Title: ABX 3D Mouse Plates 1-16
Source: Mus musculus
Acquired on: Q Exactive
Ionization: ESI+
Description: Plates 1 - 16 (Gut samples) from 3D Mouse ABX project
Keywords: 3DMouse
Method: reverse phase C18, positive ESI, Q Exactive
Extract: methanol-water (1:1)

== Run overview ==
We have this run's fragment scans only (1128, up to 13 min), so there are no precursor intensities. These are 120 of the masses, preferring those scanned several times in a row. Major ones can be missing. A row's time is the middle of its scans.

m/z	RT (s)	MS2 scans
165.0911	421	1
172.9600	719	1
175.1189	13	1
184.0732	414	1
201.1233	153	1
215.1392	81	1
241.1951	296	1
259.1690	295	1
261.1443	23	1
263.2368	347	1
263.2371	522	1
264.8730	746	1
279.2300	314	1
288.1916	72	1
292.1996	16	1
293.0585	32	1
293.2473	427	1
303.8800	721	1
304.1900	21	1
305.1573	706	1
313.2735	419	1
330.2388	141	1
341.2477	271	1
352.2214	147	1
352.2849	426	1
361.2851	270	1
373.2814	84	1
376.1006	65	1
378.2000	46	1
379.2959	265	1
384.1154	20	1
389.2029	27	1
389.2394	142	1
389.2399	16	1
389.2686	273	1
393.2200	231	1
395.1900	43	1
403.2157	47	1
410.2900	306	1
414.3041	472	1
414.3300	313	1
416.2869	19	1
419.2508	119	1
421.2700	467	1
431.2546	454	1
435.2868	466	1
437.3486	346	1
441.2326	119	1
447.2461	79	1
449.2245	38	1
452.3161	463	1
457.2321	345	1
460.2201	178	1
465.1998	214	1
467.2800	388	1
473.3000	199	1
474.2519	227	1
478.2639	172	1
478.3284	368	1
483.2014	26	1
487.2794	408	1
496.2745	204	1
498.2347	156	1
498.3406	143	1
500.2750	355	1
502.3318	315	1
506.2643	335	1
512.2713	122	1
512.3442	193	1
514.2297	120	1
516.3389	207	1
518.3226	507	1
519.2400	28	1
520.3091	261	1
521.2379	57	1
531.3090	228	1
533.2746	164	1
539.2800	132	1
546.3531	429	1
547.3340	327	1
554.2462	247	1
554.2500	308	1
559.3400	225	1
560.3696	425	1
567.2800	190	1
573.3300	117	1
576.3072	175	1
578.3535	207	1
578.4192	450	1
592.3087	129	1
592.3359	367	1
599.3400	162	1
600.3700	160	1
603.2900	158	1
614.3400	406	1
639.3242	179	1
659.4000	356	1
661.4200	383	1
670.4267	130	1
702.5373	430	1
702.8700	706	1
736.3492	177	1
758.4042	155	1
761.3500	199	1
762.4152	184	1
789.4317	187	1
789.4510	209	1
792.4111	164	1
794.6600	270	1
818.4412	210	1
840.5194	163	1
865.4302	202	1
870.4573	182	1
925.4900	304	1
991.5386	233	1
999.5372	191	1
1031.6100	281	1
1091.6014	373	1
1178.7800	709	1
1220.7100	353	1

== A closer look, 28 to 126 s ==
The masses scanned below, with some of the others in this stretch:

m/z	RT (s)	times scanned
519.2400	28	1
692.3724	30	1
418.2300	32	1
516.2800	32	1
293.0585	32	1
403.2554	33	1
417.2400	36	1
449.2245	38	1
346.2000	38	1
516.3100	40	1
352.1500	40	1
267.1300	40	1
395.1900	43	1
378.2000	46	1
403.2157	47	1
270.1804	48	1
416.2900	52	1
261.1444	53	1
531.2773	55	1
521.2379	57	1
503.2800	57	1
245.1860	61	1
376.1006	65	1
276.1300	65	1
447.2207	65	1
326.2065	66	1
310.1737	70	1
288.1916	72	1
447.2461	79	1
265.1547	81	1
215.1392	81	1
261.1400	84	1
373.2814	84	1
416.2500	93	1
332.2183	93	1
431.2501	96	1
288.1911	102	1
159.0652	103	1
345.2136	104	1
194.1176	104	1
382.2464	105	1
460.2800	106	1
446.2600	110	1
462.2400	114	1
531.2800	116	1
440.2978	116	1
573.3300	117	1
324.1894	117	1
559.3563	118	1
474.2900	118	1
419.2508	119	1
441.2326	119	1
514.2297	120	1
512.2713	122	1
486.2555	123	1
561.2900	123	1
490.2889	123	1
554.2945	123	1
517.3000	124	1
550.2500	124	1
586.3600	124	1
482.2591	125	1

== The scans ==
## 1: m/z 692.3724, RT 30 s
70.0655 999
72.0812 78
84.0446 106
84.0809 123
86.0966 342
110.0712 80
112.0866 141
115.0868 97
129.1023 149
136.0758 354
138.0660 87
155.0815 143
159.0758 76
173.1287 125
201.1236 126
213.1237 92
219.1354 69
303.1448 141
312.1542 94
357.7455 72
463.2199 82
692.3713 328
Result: Fragments with one fitting formula: 173.1287 C8H17N2O2+, 155.0815 C7H11N2O2+, 138.0660 C6H8N3O+, 136.0758 C8H10NO+, 115.0868 C5H11N2O+, 112.0866 C5H10N3+, 110.0712 C5H8N3+, 86.0966 C5H12N+, 84.0809 C5H10N+, 84.0446 C4H6NO+, 72.0812 C4H10N+, 70.0655 C4H8N+. Often a marker: 136.0758 (tyrosine immonium), 86.0966 (leucine or isoleucine immonium), 70.0655 (proline immonium); isomers are possible. No confident formula. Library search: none.

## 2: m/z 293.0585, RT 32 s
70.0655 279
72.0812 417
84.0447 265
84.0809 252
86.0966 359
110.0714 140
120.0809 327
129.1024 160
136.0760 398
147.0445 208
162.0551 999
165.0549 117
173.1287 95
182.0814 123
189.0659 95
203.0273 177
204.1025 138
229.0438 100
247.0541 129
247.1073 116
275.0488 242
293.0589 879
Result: Mass differences fit H2O to 275.0488, CH2O2 to 247.0541, CH2O2 + H2O to 229.0438. Tentative formulas, best first: C13H13N2O4S+ 0.53. Top candidate: [M+H]+ of C13H12N2O4S. Assuming C13H13N2O4S+: fragments: 275.0488 C13H11N2O3S+, 247.0541 C12H11N2O2S+, 229.0438 C12H9N2OS+, 203.0273 C10H7N2OS+, 189.0659 C10H9N2O2+, 165.0549 C9H9O3+, 162.0551 C9H8NO2+, 147.0445 C9H7O2+, 136.0760 C8H10NO+, 120.0809 C8H10N+, 84.0447 C4H6NO+, 70.0655 C4H8N+. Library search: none.

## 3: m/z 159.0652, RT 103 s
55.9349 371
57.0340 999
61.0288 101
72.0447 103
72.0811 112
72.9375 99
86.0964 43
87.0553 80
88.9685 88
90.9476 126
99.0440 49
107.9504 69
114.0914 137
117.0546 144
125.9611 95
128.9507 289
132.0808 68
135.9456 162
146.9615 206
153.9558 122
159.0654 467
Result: Tentative composition C7H11O4+.

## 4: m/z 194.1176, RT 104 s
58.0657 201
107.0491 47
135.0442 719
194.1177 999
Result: [M]+ of C11H16NO2; best candidate, uncertain: (4-carboxyphenyl)methyl-trimethylazanium, C[N+](C)(C)Cc1ccc(C(=O)O)cc1. Estimated probability 0.58.
Possible structures for C11H16NO2 [M]+ (probability):
(4-carboxyphenyl)methyl-trimethylazanium, C[N+](C)(C)Cc1ccc(C(=O)O)cc1: 0.58
(3-carboxyphenyl)methyl-trimethylazanium, C[N+](C)(C)Cc1cccc(C(=O)O)c1: 0.06
none of these: 0.36
Peak assignments:
58.0657: C3H8N+
107.0491: C7H7O+
135.0442: C8H7O2+
194.1177: C11H16NO2+ precursor

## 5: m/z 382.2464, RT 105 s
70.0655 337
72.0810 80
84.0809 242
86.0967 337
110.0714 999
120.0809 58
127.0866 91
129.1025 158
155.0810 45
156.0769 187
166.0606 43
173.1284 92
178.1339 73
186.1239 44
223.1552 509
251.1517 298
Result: [M+H]+ of C18H31N5O4; a weak lead is CCC(C)C(NC(=O)C(Cc1cnc[nH]1)NC(=O)C(N)CC(C)C)C(=O)O or something close to it. Estimated probability 0.52. Likely class: Polypeptides.
Peak assignments:
70.0655: C4H8N+
72.0810: C4H10N+
84.0809: C5H10N+
86.0967: C5H12N+
110.0714: C5H8N3+
120.0809: C8H10N+
127.0866: C6H11N2O+
155.0810: C7H11N2O2+
156.0769: C6H10N3O2+
166.0606: C7H8N3O2+
173.1284: C8H17N2O2+
178.1339: C10H16N3+
186.1239: C8H16N3O2+
223.1552: C11H19N4O+
251.1517: C14H21NO3+•

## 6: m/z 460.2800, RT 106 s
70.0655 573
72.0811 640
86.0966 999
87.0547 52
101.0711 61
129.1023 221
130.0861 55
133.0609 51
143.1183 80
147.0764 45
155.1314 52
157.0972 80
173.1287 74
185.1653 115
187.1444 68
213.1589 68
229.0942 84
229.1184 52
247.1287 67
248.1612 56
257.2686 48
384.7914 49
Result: Tentative composition C23H43NO6P+. This spectrum alone may not be enough to confirm it. Estimated probability 0.57.
Peak assignments:
70.0655: C4H8N+
72.0811: C4H10N+
86.0966: C5H12N+
130.0861: C6H12NO2+

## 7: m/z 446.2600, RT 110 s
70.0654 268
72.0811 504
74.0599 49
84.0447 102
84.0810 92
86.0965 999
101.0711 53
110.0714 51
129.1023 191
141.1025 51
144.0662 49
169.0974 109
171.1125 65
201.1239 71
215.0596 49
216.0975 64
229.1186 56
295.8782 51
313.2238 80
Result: Ion C19H36N5O7+, likely [M+H]+ of C19H35N5O7; structure open. This scan alone may not settle the call. Estimated probability 0.89.
Possible structures for C19H35N5O7 [M+H]+ (probability):
CC(C)CC(NC(=O)C(CO)NC(=O)C(CCC(N)=O)NC(=O)C(N)C(C)C)C(=O)O (in silico): 0.08
CCC(C)C(NC(=O)C(CO)NC(=O)C(CCC(N)=O)NC(=O)C(N)C(C)C)C(=O)O (in silico): 0.04
none of these: 0.88
Peak assignments:
70.0654: C4H8N+
72.0811: C4H10N+
74.0599: C3H8NO+
84.0447: C4H6NO+
84.0810: C5H10N+
86.0965: C5H12N+
101.0711: C4H9N2O+
110.0714: C5H8N3+
141.1025: C7H13N2O+
144.0662: C6H10NO3+
169.0974: C8H13N2O2+
171.1125: C8H15N2O2+
201.1239: C9H17N2O3+
216.0975: C8H14N3O4+
229.1186: C10H17N2O4+
313.2238: C15H29N4O3+

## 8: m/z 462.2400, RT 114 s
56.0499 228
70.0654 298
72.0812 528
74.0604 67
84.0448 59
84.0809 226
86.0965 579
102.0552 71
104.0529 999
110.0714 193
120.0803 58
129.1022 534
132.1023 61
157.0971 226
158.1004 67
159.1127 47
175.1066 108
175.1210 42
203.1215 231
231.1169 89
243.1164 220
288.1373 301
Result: Tentative composition C19H36N5O6S+. Estimated probability 0.53.
Peak assignments:
56.0499: C3H6N+
70.0654: C4H8N+
72.0812: C4H10N+
74.0604: C3H8NO+
84.0448: C4H6NO+
84.0809: C5H10N+
86.0965: C5H12N+
102.0552: C4H8NO2+
104.0529: C4H10NS+
110.0714: C5H8N3+
120.0803: C8H10N+
132.1023: C6H14NO2+
157.0971: C7H13N2O2+
159.1127: C7H15N2O2+
203.1215: C9H19N2OS+
288.1373: C12H22N3O3S+

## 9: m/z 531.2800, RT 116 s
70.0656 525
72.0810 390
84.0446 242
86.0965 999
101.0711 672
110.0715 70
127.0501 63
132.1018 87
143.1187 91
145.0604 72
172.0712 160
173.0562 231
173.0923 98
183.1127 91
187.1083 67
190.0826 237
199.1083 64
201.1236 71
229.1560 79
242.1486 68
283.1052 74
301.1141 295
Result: Fragments with one fitting formula: 173.0923 C7H13N2O3+, 173.0562 C6H9N2O4+, 172.0712 C6H10N3O3+, 145.0604 C5H9N2O3+, 132.1018 C6H14NO2+, 127.0501 C5H7N2O2+, 110.0715 C5H8N3+, 101.0711 C4H9N2O+, 86.0965 C5H12N+, 84.0446 C4H6NO+, 72.0810 C4H10N+, 70.0656 C4H8N+. Often a marker: 86.0965 (leucine or isoleucine immonium), 84.0446 (glutamate or glutamine fragment), 70.0656 (proline immonium); isomers are possible. No confident formula. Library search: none.

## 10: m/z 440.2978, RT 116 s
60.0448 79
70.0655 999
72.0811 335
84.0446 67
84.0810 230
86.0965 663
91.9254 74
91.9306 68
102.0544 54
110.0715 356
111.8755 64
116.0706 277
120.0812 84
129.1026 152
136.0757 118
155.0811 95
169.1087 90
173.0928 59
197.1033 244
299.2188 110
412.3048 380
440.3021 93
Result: Tentative composition C20H38N7O4+. Another ion of the same compound would help confirm this. Estimated probability 0.69.
Peak assignments:
60.0448: C2H6NO+
70.0655: C4H8N+
72.0811: C4H10N+
84.0446: C4H6NO+
84.0810: C5H10N+
86.0965: C5H12N+
102.0544: C4H8NO2+
110.0715: C5H8N3+
116.0706: C5H10NO2+
120.0812: C8H10N+
136.0757: C8H10NO+
155.0811: C7H11N2O2+
169.1087: C7H13N4O+
173.0928: C7H13N2O3+
197.1033: C8H13N4O2+
299.2188: C13H27N6O2+
412.3048: C19H38N7O3+
440.3021: C20H38N7O4+ precursor

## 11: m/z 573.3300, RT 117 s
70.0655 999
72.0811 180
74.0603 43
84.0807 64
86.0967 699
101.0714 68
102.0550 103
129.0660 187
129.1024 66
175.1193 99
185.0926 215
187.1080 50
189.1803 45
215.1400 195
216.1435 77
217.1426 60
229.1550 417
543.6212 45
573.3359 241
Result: Fragments with one fitting formula: 129.0660 C5H9N2O2+, 102.0550 C4H8NO2+, 101.0714 C4H9N2O+, 86.0967 C5H12N+, 84.0807 C5H10N+, 72.0811 C4H10N+, 70.0655 C4H8N+. Often a marker: 86.0967 (leucine or isoleucine immonium), 70.0655 (proline immonium); isomers are possible. No confident formula. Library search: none.

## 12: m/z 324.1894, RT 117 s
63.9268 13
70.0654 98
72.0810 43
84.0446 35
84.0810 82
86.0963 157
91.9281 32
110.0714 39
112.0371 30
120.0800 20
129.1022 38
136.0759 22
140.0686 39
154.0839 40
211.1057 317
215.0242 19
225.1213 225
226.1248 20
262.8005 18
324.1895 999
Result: Ion C14H27N3NaO4+, likely [M+Na]+ of C14H27N3O4; structure open. Estimated probability 0.79.
Peak assignments:
70.0654: C4H8N+
72.0810: C4H10N+
84.0446: C4H6NO+
84.0810: C5H10N+
86.0963: C5H12N+
110.0714: C5H8N3+
112.0371: C3H7NNaO2+
120.0800: C8H10N+
136.0759: C8H10NO+
140.0686: C5H11NNaO2+
154.0839: C6H13NNaO2+
211.1057: C8H16N2NaO3+
225.1213: C9H18N2NaO3+
324.1895: C14H27N3NaO4+ precursor

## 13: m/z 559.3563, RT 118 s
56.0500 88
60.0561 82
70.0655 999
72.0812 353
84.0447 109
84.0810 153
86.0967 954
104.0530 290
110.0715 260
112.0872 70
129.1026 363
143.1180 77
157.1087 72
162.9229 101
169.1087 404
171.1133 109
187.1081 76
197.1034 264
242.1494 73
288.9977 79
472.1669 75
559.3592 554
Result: Fragments with one fitting formula: 171.1133 C8H15N2O2+, 169.1087 C7H13N4O+, 157.1087 C6H13N4O+, 143.1180 C7H15N2O+, 112.0872 C5H10N3+, 110.0715 C5H8N3+, 86.0967 C5H12N+, 84.0810 C5H10N+, 84.0447 C4H6NO+, 72.0812 C4H10N+, 70.0655 C4H8N+, 56.0500 C3H6N+. Often a marker: 110.0715 (histidine immonium), 86.0967 (leucine or isoleucine immonium), 84.0810 (lysine or pipecolate immonium); isomers are possible. No confident formula. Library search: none.

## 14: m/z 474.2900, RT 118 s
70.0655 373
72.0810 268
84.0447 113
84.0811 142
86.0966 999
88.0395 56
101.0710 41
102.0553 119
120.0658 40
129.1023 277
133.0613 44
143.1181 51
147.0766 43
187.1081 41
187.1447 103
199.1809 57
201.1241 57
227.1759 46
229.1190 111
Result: Tentative composition C21H40N5O7+. Estimated probability 0.89.
Peak assignments:
70.0655: C4H8N+
72.0810: C4H10N+
84.0447: C4H6NO+
84.0811: C5H10N+
86.0966: C5H12N+
88.0395: C3H6NO2+
101.0710: C4H9N2O+
102.0553: C4H8NO2+
120.0658: C4H10NO3+
133.0613: C4H9N2O3+
143.1181: C7H15N2O+
147.0766: C5H11N2O3+
187.1081: C8H15N2O3+
187.1447: C9H19N2O2+
199.1809: C11H23N2O+
201.1241: C9H17N2O3+
227.1759: C12H23N2O2+
229.1190: C10H17N2O4+

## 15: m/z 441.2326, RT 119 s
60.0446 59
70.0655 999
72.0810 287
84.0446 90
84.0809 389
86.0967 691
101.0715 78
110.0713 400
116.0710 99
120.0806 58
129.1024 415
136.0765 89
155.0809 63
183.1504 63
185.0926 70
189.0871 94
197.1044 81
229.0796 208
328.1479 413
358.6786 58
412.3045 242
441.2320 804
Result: Tentative composition C18H34N4NaO7+. Estimated probability 0.51.
Peak assignments:
60.0446: C2H6NO+
70.0655: C4H8N+
72.0810: C4H10N+
84.0446: C4H6NO+
84.0809: C5H10N+
86.0967: C5H12N+
101.0715: C4H9N2O+
110.0713: C5H8N3+
116.0710: C5H10NO2+
120.0806: C8H10N+
136.0765: C8H10NO+
155.0809: C7H11N2O2+
183.1504: C10H19N2O+
185.0926: C8H13N2O3+
189.0871: C7H13N2O4+
229.0796: C7H14N2NaO5+
328.1479: C12H23N3NaO6+
441.2320: C18H34N4NaO7+ precursor

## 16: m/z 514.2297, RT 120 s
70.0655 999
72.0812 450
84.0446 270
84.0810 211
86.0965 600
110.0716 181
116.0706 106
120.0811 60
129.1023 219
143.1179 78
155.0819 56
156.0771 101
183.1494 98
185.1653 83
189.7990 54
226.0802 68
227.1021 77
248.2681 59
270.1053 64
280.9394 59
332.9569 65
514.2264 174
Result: Fragments with one fitting formula: 156.0771 C6H10N3O2+, 155.0819 C7H11N2O2+, 143.1179 C7H15N2O+, 120.0811 C8H10N+, 116.0706 C5H10NO2+, 110.0716 C5H8N3+, 86.0965 C5H12N+, 84.0810 C5H10N+, 84.0446 C4H6NO+, 72.0812 C4H10N+, 70.0655 C4H8N+. Often a marker: 110.0716 (histidine immonium), 86.0965 (leucine or isoleucine immonium), 84.0810 (lysine or pipecolate immonium); isomers are possible. Tentative formulas, best first: C25H32N5O7+ 0.12. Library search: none.

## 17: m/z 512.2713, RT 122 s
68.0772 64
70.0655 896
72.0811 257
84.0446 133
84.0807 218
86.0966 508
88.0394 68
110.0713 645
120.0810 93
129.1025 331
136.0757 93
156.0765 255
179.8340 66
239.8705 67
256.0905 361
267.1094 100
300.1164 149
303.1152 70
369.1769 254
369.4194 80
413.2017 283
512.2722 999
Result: Tentative composition C21H39N5NaO8+. Estimated probability 0.69.
Peak assignments:
70.0655: C4H8N+
72.0811: C4H10N+
84.0446: C4H6NO+
84.0807: C5H10N+
86.0966: C5H12N+
88.0394: C3H6NO2+
110.0713: C5H8N3+
120.0810: C8H10N+
136.0757: C8H10NO+
156.0765: C6H10N3O2+
256.0905: C8H15N3NaO5+
267.1094: C11H15N4O4+
369.1769: C16H25N4O6+
413.2017: C16H30N4NaO7+
512.2722: C21H39N5NaO8+ precursor

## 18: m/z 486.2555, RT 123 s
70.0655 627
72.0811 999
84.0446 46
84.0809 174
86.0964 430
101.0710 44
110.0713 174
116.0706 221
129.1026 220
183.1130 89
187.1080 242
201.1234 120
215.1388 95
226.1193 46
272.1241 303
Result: Tentative composition C21H36N5O8+. Estimated probability 0.59.
Possible structures for C21H35N5O8 [M+H]+ (probability):
CC(C)C(NC(=O)C(CC(=O)O)NC(=O)CN)C(=O)NC(C(=O)N1CCCC1C(=O)O)C(C)C (in silico): 0.11
none of these: 0.89
Peak assignments:
70.0655: C4H8N+
72.0811: C4H10N+
84.0446: C4H6NO+
84.0809: C5H10N+
86.0964: C5H12N+
101.0710: C4H9N2O+
110.0713: C5H8N3+
116.0706: C5H10NO2+
183.1130: C9H15N2O2+
187.1080: C8H15N2O3+
201.1234: C9H17N2O3+
215.1388: C10H19N2O3+
226.1193: C10H16N3O3+
272.1241: C11H18N3O5+

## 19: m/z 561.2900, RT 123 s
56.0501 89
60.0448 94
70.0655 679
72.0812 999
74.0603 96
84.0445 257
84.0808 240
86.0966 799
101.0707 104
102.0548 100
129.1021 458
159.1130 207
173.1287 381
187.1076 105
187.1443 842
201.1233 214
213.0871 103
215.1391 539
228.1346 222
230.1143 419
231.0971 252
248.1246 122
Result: Tentative composition C23H41N6O10+. Another ion of the same compound would help confirm this. Estimated probability 0.61.
Peak assignments:
56.0501: C3H6N+
60.0448: C2H6NO+
70.0655: C4H8N+
72.0812: C4H10N+
74.0603: C3H8NO+
84.0445: C4H6NO+
84.0808: C5H10N+
86.0966: C5H12N+
101.0707: C4H9N2O+
102.0548: C4H8NO2+
159.1130: C7H15N2O2+
173.1287: C8H17N2O2+
187.1076: C8H15N2O3+
187.1443: C9H19N2O2+
201.1233: C9H17N2O3+
213.0871: C9H13N2O4+
215.1391: C10H19N2O3+
228.1346: C10H18N3O3+
230.1143: C9H16N3O4+
231.0971: C9H15N2O5+
248.1246: C9H18N3O5+

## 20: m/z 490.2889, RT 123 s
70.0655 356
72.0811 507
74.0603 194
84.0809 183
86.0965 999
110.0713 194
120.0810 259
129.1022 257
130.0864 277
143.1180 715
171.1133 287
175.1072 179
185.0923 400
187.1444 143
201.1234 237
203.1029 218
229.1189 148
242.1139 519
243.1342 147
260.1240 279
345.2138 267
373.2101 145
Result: Ion C21H40N5O8+, likely [M+H]+ of C21H39N5O8; structure open. Estimated probability 0.89.
Peak assignments:
70.0655: C4H8N+
72.0811: C4H10N+
74.0603: C3H8NO+
84.0809: C5H10N+
86.0965: C5H12N+
110.0713: C5H8N3+
120.0810: C8H10N+
130.0864: C6H12NO2+
143.1180: C7H15N2O+
171.1133: C8H15N2O2+
175.1072: C7H15N2O3+
185.0923: C8H13N2O3+
187.1444: C9H19N2O2+
201.1234: C9H17N2O3+
203.1029: C8H15N2O4+
229.1189: C10H17N2O4+
242.1139: C10H16N3O4+
243.1342: C11H19N2O4+
260.1240: C10H18N3O5+
345.2138: C15H29N4O5+

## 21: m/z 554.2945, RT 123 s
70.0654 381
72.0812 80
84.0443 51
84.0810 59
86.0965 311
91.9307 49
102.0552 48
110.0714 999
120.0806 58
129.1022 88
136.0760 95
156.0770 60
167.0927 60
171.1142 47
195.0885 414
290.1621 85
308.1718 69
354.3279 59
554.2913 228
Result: Fragments with one fitting formula: 167.0927 C7H11N4O+, 156.0770 C6H10N3O2+, 136.0760 C8H10NO+, 120.0806 C8H10N+, 110.0714 C5H8N3+, 86.0965 C5H12N+, 84.0810 C5H10N+, 84.0443 C4H6NO+, 72.0812 C4H10N+, 70.0654 C4H8N+. Often a marker: 110.0714 (histidine immonium), 86.0965 (leucine or isoleucine immonium), 70.0654 (proline immonium); isomers are possible. Tentative formulas, best first: C27H41N5NaO6+ 0.10. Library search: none.

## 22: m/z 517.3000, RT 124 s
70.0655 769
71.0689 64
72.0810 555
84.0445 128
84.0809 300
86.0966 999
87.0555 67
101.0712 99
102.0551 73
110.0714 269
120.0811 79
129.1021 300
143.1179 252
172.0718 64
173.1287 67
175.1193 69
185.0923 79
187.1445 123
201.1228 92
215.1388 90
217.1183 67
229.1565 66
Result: Tentative composition C22H41N6O8+. This scan alone may not settle the call. Estimated probability 0.68.
Peak assignments:
70.0655: C4H8N+
72.0810: C4H10N+
84.0445: C4H6NO+
84.0809: C5H10N+
86.0966: C5H12N+
87.0555: C3H7N2O+
101.0712: C4H9N2O+
102.0551: C4H8NO2+
110.0714: C5H8N3+
120.0811: C8H10N+
143.1179: C7H15N2O+
172.0718: C6H10N3O3+
173.1287: C8H17N2O2+
175.1193: C6H15N4O2+
185.0923: C8H13N2O3+
187.1445: C9H19N2O2+
201.1228: C9H17N2O3+
215.1388: C10H19N2O3+
217.1183: C9H17N2O4+

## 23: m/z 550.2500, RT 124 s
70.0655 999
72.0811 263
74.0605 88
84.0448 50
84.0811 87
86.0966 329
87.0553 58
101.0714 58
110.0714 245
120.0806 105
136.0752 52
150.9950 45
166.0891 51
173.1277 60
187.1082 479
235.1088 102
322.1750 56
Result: Ion C25H36N5O9+, likely [M+H]+ of C25H35N5O9; structure open. Estimated probability 0.89. Likely class: Polypeptides.
Possible structures for C25H35N5O9 [M+H]+ (probability):
CC(NC(=O)C1CCCN1C(=O)C(NC(=O)C(Cc1ccccc1)NC(=O)C(N)CC(=O)O)C(C)O)C(=O)O (in silico): 0.19
none of these: 0.81
Peak assignments:
70.0655: C4H8N+
72.0811: C4H10N+
74.0605: C3H8NO+
84.0448: C4H6NO+
84.0811: C5H10N+
86.0966: C5H12N+
87.0553: C3H7N2O+
101.0714: C4H9N2O+
110.0714: C5H8N3+
120.0806: C8H10N+
136.0752: C8H10NO+
187.1082: C8H15N2O3+
235.1088: C12H15N2O3+

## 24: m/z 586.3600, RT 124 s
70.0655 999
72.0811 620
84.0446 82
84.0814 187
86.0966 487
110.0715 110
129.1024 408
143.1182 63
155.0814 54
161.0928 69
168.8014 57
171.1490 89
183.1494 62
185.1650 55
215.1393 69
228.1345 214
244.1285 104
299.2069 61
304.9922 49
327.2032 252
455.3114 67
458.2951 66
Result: Fragments with one fitting formula: 161.0928 C6H13N2O3+, 155.0814 C7H11N2O2+, 143.1182 C7H15N2O+, 110.0715 C5H8N3+, 86.0966 C5H12N+, 84.0814 C5H10N+, 84.0446 C4H6NO+, 72.0811 C4H10N+, 70.0655 C4H8N+. Often a marker: 86.0966 (leucine or isoleucine immonium), 84.0814 (lysine or pipecolate immonium), 70.0655 (proline immonium); isomers are possible. Tentative formulas, best first: C31H48N5O6+ 0.11. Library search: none.

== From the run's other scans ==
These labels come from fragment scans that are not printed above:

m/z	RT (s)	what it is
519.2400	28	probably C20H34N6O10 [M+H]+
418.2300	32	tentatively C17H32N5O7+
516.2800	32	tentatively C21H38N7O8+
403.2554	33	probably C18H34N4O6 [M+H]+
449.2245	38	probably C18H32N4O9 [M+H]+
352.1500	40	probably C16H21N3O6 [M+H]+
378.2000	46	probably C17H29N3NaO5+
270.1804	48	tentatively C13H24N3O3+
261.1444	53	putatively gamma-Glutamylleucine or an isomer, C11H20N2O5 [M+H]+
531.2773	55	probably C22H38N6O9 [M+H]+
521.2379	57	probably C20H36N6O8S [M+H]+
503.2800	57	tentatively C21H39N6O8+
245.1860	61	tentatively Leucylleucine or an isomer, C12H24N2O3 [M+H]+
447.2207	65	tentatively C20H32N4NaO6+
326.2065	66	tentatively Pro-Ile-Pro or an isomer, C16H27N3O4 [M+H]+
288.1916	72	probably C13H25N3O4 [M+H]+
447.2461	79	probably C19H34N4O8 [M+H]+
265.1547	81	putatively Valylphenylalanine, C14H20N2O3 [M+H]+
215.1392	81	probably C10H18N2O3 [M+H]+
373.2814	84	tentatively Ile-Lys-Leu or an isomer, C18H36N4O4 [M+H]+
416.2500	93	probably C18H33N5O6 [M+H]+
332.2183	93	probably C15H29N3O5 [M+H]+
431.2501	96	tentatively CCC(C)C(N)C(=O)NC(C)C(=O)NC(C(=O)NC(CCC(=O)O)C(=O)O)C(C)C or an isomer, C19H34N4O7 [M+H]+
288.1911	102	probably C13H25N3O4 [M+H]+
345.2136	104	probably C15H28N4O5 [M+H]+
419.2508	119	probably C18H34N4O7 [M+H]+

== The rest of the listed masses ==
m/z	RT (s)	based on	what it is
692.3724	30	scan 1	unknown
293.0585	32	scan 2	unknown
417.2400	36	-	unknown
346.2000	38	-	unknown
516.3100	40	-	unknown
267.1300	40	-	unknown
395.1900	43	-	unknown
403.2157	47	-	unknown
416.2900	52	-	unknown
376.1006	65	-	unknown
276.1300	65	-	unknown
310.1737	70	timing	probably [M+Na]+ of the molecule that gives 288.1916 (C13H25N3O4)
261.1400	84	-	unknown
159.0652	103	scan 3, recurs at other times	tentatively C7H11O4+ (perhaps background, or a peak's tail)
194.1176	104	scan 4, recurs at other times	tentatively (4-carboxyphenyl)methyl-trimethylazanium, C11H16NO2 [M]+, usually a lab contaminant (perhaps background, or a peak's tail)
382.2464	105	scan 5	tentatively CCC(C)C(NC(=O)C(Cc1cnc[nH]1)NC(=O)C(N)CC(C)C)C(=O)O or an isomer, C18H31N5O4 [M+H]+
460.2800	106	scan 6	tentatively C23H43NO6P+
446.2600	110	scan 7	probably C19H35N5O7 [M+H]+
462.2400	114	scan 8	tentatively C19H36N5O6S+
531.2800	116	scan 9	unknown
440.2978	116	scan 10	tentatively C20H38N7O4+
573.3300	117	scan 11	unknown
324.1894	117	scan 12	probably C14H27N3O4 [M+Na]+
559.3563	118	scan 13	unknown
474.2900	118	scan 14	tentatively C21H40N5O7+
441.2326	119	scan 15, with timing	probably [M+Na]+ of the molecule that gives 419.2508 (C18H34N4O7)
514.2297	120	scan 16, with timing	probably [M+H-2H2O]+ of the molecule that gives 550.2500 (C25H35N5O9)
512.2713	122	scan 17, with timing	probably [M+Na]+ of the molecule that gives 490.2889 (C21H39N5O8)
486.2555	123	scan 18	tentatively C21H36N5O8+
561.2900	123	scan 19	tentatively C23H41N6O10+
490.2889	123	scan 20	probably C21H39N5O8 [M+H]+
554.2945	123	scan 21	unknown
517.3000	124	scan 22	tentatively C22H41N6O8+
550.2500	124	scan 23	probably C25H35N5O9 [M+H]+
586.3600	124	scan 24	unknown
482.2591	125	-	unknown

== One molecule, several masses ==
- At 72 s, 2 masses probably come from one molecule, C13H25N3O4: 288.1916 [M+H]+ and 310.1737 [M+Na]+.
- At 119 s, 2 masses probably come from one molecule, C18H34N4O7: 419.2508 [M+H]+ and 441.2326 [M+Na]+.
- At 123 s, 2 masses probably come from one molecule, C21H39N5O8: 490.2889 [M+H]+ and 512.2713 [M+Na]+.
- At 124 s, 2 masses probably come from one molecule, C25H35N5O9: 550.2500 [M+H]+ and 514.2297 [M+H-2H2O]+.